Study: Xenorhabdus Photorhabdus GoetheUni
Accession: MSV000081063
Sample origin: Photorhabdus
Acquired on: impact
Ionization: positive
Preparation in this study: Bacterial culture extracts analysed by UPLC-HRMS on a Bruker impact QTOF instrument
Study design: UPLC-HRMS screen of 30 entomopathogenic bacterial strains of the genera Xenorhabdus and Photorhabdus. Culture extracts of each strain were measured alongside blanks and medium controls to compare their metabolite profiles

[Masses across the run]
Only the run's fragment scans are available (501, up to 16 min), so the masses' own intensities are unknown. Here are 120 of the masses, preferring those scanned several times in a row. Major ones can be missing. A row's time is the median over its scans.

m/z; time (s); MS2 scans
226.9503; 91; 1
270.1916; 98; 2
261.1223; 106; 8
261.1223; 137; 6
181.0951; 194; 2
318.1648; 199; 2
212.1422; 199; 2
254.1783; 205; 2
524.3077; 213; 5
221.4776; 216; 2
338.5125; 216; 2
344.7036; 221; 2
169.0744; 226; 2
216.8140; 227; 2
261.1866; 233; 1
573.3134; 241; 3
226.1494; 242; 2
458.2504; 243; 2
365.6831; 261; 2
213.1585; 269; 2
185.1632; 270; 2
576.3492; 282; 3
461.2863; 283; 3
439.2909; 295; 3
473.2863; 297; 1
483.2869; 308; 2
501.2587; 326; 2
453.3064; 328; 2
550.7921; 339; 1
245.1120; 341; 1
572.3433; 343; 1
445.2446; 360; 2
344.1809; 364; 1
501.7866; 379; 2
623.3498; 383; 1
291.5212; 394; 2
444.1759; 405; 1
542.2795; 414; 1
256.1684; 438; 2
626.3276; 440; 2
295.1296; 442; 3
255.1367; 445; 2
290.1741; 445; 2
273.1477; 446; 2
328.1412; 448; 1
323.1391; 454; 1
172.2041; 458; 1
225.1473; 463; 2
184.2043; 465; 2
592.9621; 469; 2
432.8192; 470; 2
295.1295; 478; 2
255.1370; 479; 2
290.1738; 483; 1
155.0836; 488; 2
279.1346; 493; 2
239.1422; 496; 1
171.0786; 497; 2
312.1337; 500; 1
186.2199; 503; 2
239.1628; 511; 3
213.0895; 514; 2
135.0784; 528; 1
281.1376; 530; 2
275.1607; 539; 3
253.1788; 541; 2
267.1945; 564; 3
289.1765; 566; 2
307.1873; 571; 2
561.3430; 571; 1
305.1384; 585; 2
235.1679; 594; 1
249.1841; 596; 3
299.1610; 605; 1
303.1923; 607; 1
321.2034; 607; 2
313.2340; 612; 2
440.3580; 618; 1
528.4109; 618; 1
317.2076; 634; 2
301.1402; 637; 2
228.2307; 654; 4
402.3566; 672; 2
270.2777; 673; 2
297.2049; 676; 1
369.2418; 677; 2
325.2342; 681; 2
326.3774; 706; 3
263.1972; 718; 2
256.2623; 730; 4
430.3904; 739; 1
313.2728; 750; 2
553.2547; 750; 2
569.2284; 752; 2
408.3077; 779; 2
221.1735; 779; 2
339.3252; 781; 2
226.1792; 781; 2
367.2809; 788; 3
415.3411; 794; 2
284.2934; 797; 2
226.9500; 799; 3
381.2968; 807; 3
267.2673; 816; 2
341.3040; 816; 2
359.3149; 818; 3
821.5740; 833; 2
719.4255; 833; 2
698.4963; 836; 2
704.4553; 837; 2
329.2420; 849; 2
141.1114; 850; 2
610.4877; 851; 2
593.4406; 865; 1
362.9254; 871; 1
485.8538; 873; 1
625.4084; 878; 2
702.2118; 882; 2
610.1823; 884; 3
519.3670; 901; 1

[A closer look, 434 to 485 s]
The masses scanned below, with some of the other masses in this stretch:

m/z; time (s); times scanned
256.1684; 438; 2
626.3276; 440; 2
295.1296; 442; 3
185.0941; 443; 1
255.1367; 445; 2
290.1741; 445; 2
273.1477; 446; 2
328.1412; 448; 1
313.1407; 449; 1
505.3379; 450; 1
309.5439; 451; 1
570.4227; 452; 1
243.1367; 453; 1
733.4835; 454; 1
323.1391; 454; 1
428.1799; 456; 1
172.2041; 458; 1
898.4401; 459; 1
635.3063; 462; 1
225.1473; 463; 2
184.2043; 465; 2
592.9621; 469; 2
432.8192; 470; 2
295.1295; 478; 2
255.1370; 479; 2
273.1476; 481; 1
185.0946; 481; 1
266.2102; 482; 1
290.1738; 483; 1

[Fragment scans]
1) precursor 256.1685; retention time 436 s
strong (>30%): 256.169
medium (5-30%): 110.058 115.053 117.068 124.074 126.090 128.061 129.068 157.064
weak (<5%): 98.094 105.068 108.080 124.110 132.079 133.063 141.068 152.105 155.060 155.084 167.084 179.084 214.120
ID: Ion formula C17H22NO+; adduct and structure open. Confidence 1.00.
Annotated peaks:
  98.094 C6H12N+
  105.068 C8H9+
  108.080 C7H10N+
  110.058 C6H8NO+
  115.053 C9H7+
  117.068 C9H9+
  124.074 C7H10NO+
  124.110 C8H14N+
  126.090 C7H12NO+
  129.068 C10H9+
  132.079 C9H10N+
  133.063 C9H9O+
  141.068 C11H9+
  152.105 C9H14NO+
  155.084 C12H11+
  157.064 C11H9O+
  167.084 C13H11+
  179.084 C14H11+
  214.120 C14H16NO+
  256.169 C17H22NO+ (precursor)

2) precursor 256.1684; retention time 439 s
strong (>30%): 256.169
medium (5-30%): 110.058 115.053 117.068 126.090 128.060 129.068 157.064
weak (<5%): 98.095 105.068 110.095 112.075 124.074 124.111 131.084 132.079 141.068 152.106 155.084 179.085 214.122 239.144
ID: Ion formula C17H22NO+; adduct and structure open. Confidence 1.00.
Annotated peaks:
  98.095 C6H12N+
  105.068 C8H9+
  110.058 C6H8NO+
  110.095 C7H12N+
  112.075 C6H10NO+
  115.053 C9H7+
  117.068 C9H9+
  124.074 C7H10NO+
  124.111 C8H14N+
  126.090 C7H12NO+
  129.068 C10H9+
  131.084 C10H11+
  132.079 C9H10N+
  141.068 C11H9+
  152.106 C9H14NO+
  155.084 C12H11+
  157.064 C11H9O+
  179.085 C14H11+
  214.122 C14H16NO+
  256.169 C17H22NO+ (precursor)

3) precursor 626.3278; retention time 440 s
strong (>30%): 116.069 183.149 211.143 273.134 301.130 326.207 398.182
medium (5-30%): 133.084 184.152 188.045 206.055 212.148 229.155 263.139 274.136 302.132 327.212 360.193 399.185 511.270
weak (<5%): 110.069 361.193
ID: Likely formula C31H43N7O7 ([M+H]+, ion C31H44N7O7+). Confidence 0.82.
Annotated peaks:
  110.069 C5H8N3+
  116.069 C5H10NO2+
  183.149 C10H19N2O+
  188.045 C9H6N3O2+
  206.055 C9H8N3O3+
  211.143 C11H19N2O2+
  398.182 C20H24N5O4+

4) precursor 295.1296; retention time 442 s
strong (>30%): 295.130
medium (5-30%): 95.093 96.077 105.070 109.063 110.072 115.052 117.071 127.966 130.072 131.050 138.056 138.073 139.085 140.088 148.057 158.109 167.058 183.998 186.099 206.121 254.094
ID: Ion formula C17H20NaO3+; adduct and structure open. This ion alone may not settle the call.

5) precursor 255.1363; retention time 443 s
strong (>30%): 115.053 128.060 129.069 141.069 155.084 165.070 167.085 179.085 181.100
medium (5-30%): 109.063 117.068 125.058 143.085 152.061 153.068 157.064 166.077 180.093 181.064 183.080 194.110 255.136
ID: Ion formula C17H19O2+; adduct and structure open. Confidence 1.00.
Annotated peaks:
  109.063 C7H9O+
  115.053 C9H7+
  117.068 C9H9+
  125.058 C7H9O2+
  129.069 C10H9+
  141.069 C11H9+
  143.085 C11H11+
  153.068 C12H9+
  155.084 C12H11+
  157.064 C11H9O+
  165.070 C13H9+
  167.085 C13H11+
  179.085 C14H11+
  181.064 C13H9O+
  181.100 C14H13+
  183.080 C13H11O+
  255.136 C17H19O2+ (precursor)

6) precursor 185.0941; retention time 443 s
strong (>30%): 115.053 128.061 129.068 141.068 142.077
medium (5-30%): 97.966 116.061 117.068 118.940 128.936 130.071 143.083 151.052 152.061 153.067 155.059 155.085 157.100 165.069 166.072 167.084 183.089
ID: Tentative composition C13H13O+. Confidence 0.76.
Annotated peaks:
  115.053 C9H7+
  117.068 C9H9+
  129.068 C10H9+
  141.068 C11H9+
  143.083 C11H11+
  151.052 C12H7+
  153.067 C12H9+
  155.085 C12H11+
  157.100 C12H13+
  167.084 C13H11+

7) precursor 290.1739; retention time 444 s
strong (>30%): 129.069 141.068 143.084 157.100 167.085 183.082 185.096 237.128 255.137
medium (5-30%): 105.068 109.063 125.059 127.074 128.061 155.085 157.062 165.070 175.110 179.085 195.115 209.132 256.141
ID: Likely formula C17H20O3 ([M+NH4]+, ion C17H24NO3+). Confidence 0.96.
Annotated peaks:
  105.068 C8H9+
  109.063 C7H9O+
  125.059 C7H9O2+
  127.074 C7H11O2+
  129.069 C10H9+
  141.068 C11H9+
  143.084 C11H11+
  155.085 C12H11+
  157.062 C11H9O+
  157.100 C12H13+
  175.110 C12H15O+
  179.085 C14H11+
  185.096 C13H13O+
  195.115 C15H15+
  209.132 C16H17+
  255.137 C17H19O2+

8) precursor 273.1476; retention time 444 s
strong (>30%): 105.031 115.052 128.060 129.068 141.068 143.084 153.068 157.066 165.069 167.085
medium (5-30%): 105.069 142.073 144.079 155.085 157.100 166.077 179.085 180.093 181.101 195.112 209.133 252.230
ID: Comes out with scan 7, and together they fit one molecule, C17H20O3, as [M+NH4]+ there and [M+H]+ here. So this ion is probably C17H21O3+.
Annotated peaks:
  105.031 C7H5O+
  105.069 C8H9+
  115.052 C9H7+
  129.068 C10H9+
  141.068 C11H9+
  143.084 C11H11+
  153.068 C12H9+
  155.085 C12H11+
  157.100 C12H13+
  167.085 C13H11+
  179.085 C14H11+
  181.101 C14H13+

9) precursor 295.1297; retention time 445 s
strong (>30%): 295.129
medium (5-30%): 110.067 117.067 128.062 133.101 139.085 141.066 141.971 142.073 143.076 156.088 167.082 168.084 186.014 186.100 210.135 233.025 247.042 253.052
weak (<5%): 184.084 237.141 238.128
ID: Appears at about the same time as scan 7, and the two masses fit one molecule, C17H20O3, as [M+NH4]+ there and [M+Na]+ here. That would make the ion C17H20NaO3+.

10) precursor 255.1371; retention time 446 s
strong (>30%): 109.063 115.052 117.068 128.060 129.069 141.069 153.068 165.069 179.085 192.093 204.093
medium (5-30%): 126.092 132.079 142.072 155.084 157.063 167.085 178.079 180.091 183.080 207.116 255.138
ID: Comes out with scan 7, and together they fit one molecule, C17H20O3, as [M+NH4]+ there and [M+H-H2O]+ here. So this ion is probably C17H19O2+.
Annotated peaks:
  109.063 C7H9O+
  115.052 C9H7+
  117.068 C9H9+
  129.069 C10H9+
  141.069 C11H9+
  153.068 C12H9+
  155.084 C12H11+
  157.063 C11H9O+
  165.069 C13H9+
  167.085 C13H11+
  179.085 C14H11+
  183.080 C13H11O+
  207.116 C16H15+
  255.138 C17H19O2+ (precursor)

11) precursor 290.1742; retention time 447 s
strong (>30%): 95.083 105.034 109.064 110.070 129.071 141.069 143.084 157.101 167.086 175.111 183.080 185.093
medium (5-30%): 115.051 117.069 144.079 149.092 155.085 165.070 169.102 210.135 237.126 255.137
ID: Tentative composition C17H24NO3+. Confidence 0.63.
Annotated peaks:
  95.083 C7H11+
  105.034 C7H5O+
  109.064 C7H9O+
  117.069 C9H9+
  141.069 C11H9+
  143.084 C11H11+
  144.079 C10H10N+
  155.085 C12H11+
  157.101 C12H13+
  175.111 C12H15O+
  185.093 C13H13O+
  237.126 C17H17O+
  255.137 C17H19O2+

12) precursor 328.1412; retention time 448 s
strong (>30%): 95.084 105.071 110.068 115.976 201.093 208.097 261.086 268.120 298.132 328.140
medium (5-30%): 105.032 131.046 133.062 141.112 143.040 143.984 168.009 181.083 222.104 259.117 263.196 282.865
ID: Neutral losses: CH2O to 298.132, C2H4O2 to 268.120.

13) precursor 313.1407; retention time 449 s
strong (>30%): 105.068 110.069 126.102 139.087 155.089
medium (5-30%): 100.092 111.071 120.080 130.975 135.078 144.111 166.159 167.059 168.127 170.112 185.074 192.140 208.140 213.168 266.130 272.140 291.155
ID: Small ions: 166.159 C11H20N+.

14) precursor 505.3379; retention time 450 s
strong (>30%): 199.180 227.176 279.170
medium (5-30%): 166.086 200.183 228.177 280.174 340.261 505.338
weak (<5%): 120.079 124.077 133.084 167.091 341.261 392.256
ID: Likely formula C27H44N4O5 ([M+H]+, ion C27H45N4O5+). Confidence 0.95. Likely class: Polypeptides.
Annotated peaks:
  120.079 C8H10N+
  166.086 C9H12NO2+
  199.180 C11H23N2O+
  279.170 C15H23N2O3+
  340.261 C23H34NO+
  505.338 C27H45N4O5+ (precursor)

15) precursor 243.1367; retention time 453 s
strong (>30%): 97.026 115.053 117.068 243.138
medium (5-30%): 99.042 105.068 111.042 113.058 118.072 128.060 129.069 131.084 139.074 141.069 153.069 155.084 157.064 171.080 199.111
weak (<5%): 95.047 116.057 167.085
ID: Ion formula C16H19O2+; adduct and structure open. Confidence 0.99.
Annotated peaks:
  97.026 C5H5O2+
  99.042 C5H7O2+
  105.068 C8H9+
  111.042 C6H7O2+
  113.058 C6H9O2+
  115.053 C9H7+
  117.068 C9H9+
  129.069 C10H9+
  131.084 C10H11+
  139.074 C8H11O2+
  141.069 C11H9+
  153.069 C12H9+
  155.084 C12H11+
  157.064 C11H9O+
  167.085 C13H11+
  171.080 C12H11O+
  199.111 C14H15O+
  243.138 C16H19O2+ (precursor)

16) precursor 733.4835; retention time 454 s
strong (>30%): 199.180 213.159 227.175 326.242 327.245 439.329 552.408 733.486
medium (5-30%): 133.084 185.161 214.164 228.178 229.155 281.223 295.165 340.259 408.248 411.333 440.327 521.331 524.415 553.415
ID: Tentative composition C38H65N6O8+. Confidence 0.75.
Structure candidates for C38H64N6O8 [M+H]+, most likely first:
  CCC(C)C(NC(=O)C(Cc1ccc(O)cc1)NC(=O)C(NC(=O)C(CC(C)C)NC(=O)C(CC(C)C)NC(=O)C(N)CC(C)C)C(C)C)C(=O)O (0.20)
  CCC(C)C(NC(=O)C(CC(C)C)NC(=O)C(CC(C)C)NC(=O)C(CC(C)C)NC(=O)C(NC(=O)C(N)Cc1ccc(O)cc1)C(C)C)C(=O)O (0.06)
  other (0.74)
Annotated peaks:
  199.180 C11H23N2O+
  213.159 C11H21N2O2+
  227.175 C12H23N2O2+
  281.223 C21H29+
  521.331 C27H45N4O6+
  733.486 C38H65N6O8+ (precursor)

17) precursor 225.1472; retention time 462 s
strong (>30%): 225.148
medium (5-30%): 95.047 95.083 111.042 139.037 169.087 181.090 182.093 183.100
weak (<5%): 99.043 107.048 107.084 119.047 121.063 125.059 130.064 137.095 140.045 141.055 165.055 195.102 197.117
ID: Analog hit: Photopyrone A | CCCCCCc1c(O)cc(CC(C)C)oc1=O | [M+H]+ | delta -28.0313 | -C2H4. So [M+H]+ of C13H20O3. Treat the relationship as a lead only.
Annotated peaks:
  95.047 C6H7O+
  95.083 C7H11+
  99.043 C5H7O2+
  107.048 C7H7O+
  107.084 C8H11+
  111.042 C6H7O2+
  125.059 C7H9O2+
  139.037 C7H7O3+
  141.055 C7H9O3+
  183.100 C10H15O3+
  195.102 C11H15O3+
  197.117 C11H17O3+
  225.148 C13H21O3+ (precursor)

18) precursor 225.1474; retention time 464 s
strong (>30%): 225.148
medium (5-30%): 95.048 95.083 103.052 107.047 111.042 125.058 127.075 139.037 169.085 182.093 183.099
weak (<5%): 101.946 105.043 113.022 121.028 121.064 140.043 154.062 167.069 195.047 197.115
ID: Likely formula C13H20O3 ([M+H]+, ion C13H21O3+). Confidence 1.00.
Structure candidates for C13H20O3 [M+H]+, most likely first:
  6-butan-2-yl-4-hydroxy-3-(2-methylpropyl)pyran-2-one, CCC(C)c1cc(O)c(CC(C)C)c(=O)o1 (0.05)
  CCCCc1c(O)cc(CC(C)C)oc1=O (in silico) (0.05)
  CC(C)Cc1cc(O)c(CC(C)C)c(=O)o1 (in silico) (0.04)
  other (0.86)
Annotated peaks:
  95.048 C6H7O+
  103.052 C8H7+
  107.047 C7H7O+
  111.042 C6H7O2+
  113.022 C5H5O3+
  121.028 C7H5O2+
  121.064 C8H9O+
  125.058 C7H9O2+
  127.075 C7H11O2+
  139.037 C7H7O3+
  167.069 C9H11O3+
  169.085 C9H13O3+
  183.099 C10H15O3+
  197.115 C11H17O3+
  225.148 C13H21O3+ (precursor)

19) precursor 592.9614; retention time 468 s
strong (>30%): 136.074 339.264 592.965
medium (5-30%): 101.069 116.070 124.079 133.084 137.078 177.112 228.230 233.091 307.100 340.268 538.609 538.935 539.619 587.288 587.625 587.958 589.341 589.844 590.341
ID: Small ions: 116.070 C5H10NO2+, 101.069 C4H9N2O+.

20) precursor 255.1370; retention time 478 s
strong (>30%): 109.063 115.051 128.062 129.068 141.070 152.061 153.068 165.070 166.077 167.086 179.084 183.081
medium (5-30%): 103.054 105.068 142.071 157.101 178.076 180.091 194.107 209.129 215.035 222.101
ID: Ion formula C17H19O2+; adduct and structure open. Confidence 1.00.
Annotated peaks:
  103.054 C8H7+
  105.068 C8H9+
  109.063 C7H9O+
  129.068 C10H9+
  141.070 C11H9+
  153.068 C12H9+
  157.101 C12H13+
  167.086 C13H11+
  179.084 C14H11+
  209.129 C16H17+

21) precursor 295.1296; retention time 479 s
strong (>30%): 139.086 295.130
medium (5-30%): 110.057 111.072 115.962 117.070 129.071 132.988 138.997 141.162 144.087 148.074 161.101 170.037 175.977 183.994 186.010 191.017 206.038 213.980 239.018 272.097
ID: Ion formula C17H20NaO3+; adduct and structure open. This ion alone may not settle the call. Much of the strong signal is not assigned to this ion.

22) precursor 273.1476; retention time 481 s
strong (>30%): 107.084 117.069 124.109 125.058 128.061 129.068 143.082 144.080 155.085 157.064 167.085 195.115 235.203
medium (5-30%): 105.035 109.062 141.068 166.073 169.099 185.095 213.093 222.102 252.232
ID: Likely formula C17H20O3 ([M+H]+, ion C17H21O3+). Confidence 0.80.
Annotated peaks:
  107.084 C8H11+
  109.062 C7H9O+
  117.069 C9H9+
  125.058 C7H9O2+
  129.068 C10H9+
  141.068 C11H9+
  155.085 C12H11+
  157.064 C11H9O+
  167.085 C13H11+
  169.099 C13H13+
  185.095 C13H13O+
  195.115 C15H15+

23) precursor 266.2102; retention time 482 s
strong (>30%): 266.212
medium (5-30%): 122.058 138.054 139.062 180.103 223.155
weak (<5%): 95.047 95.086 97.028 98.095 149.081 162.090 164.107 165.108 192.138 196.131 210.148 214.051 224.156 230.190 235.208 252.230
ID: Tentative composition C16H28NO2+. Confidence 0.60.
Annotated peaks:
  95.047 C6H7O+
  95.086 C7H11+
  97.028 C5H5O2+
  98.095 C6H12N+
  122.058 C7H8NO+
  138.054 C7H8NO2+
  164.107 C10H14NO+
  192.138 C12H18NO+
  196.131 C11H18NO2+
  210.148 C12H20NO2+
  230.190 C16H24N+
  266.212 C16H28NO2+ (precursor)

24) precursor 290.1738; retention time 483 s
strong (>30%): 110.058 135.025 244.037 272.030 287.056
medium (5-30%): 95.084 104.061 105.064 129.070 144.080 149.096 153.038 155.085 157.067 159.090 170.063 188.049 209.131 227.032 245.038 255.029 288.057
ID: Tentative composition C17H24NO3+. This ion alone may not settle the call. Much of the strong signal is not assigned to this ion.

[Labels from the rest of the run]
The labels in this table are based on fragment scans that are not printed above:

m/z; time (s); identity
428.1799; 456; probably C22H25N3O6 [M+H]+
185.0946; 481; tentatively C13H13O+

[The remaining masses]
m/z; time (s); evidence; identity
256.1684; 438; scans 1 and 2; C17H22NO+
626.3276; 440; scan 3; probably C31H43N7O7 [M+H]+
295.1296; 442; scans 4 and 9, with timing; probably [M+Na]+ of the molecule that gives 290.1741 (C17H20O3)
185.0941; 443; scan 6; tentatively C13H13O+
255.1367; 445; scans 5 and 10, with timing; probably [M+H-H2O]+ of the molecule that gives 290.1741 (C17H20O3)
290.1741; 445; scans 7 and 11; probably C17H20O3 [M+NH4]+
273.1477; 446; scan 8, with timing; probably [M+H]+ of the molecule that gives 290.1741 (C17H20O3)
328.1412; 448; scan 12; unknown
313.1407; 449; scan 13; unknown
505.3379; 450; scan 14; probably C27H44N4O5 [M+H]+
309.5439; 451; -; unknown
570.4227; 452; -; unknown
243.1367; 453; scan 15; C16H19O2+
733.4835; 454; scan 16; tentatively C38H65N6O8+
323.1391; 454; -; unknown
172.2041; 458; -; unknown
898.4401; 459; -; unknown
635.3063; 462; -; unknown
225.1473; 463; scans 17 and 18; probably C13H20O3 [M+H]+
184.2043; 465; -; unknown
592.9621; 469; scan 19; unknown
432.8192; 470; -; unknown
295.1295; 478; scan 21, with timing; probably [M+Na]+ of the molecule that gives 273.1476 (C17H20O3)
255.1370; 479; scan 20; C17H19O2+
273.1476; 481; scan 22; probably C17H20O3 [M+H]+
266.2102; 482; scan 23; tentatively C16H28NO2+
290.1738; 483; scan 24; tentatively C17H24NO3+ (the spectrum may be mixed)

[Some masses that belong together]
- At 445 s, 4 masses probably come from one molecule, C17H20O3: 290.1741 [M+NH4]+, 273.1477 [M+H]+, 295.1296 [M+Na]+ and 255.1367 [M+H-H2O]+.
- At 481 s, 2 masses probably come from one molecule, C17H20O3: 273.1476 [M+H]+ and 295.1295 [M+Na]+.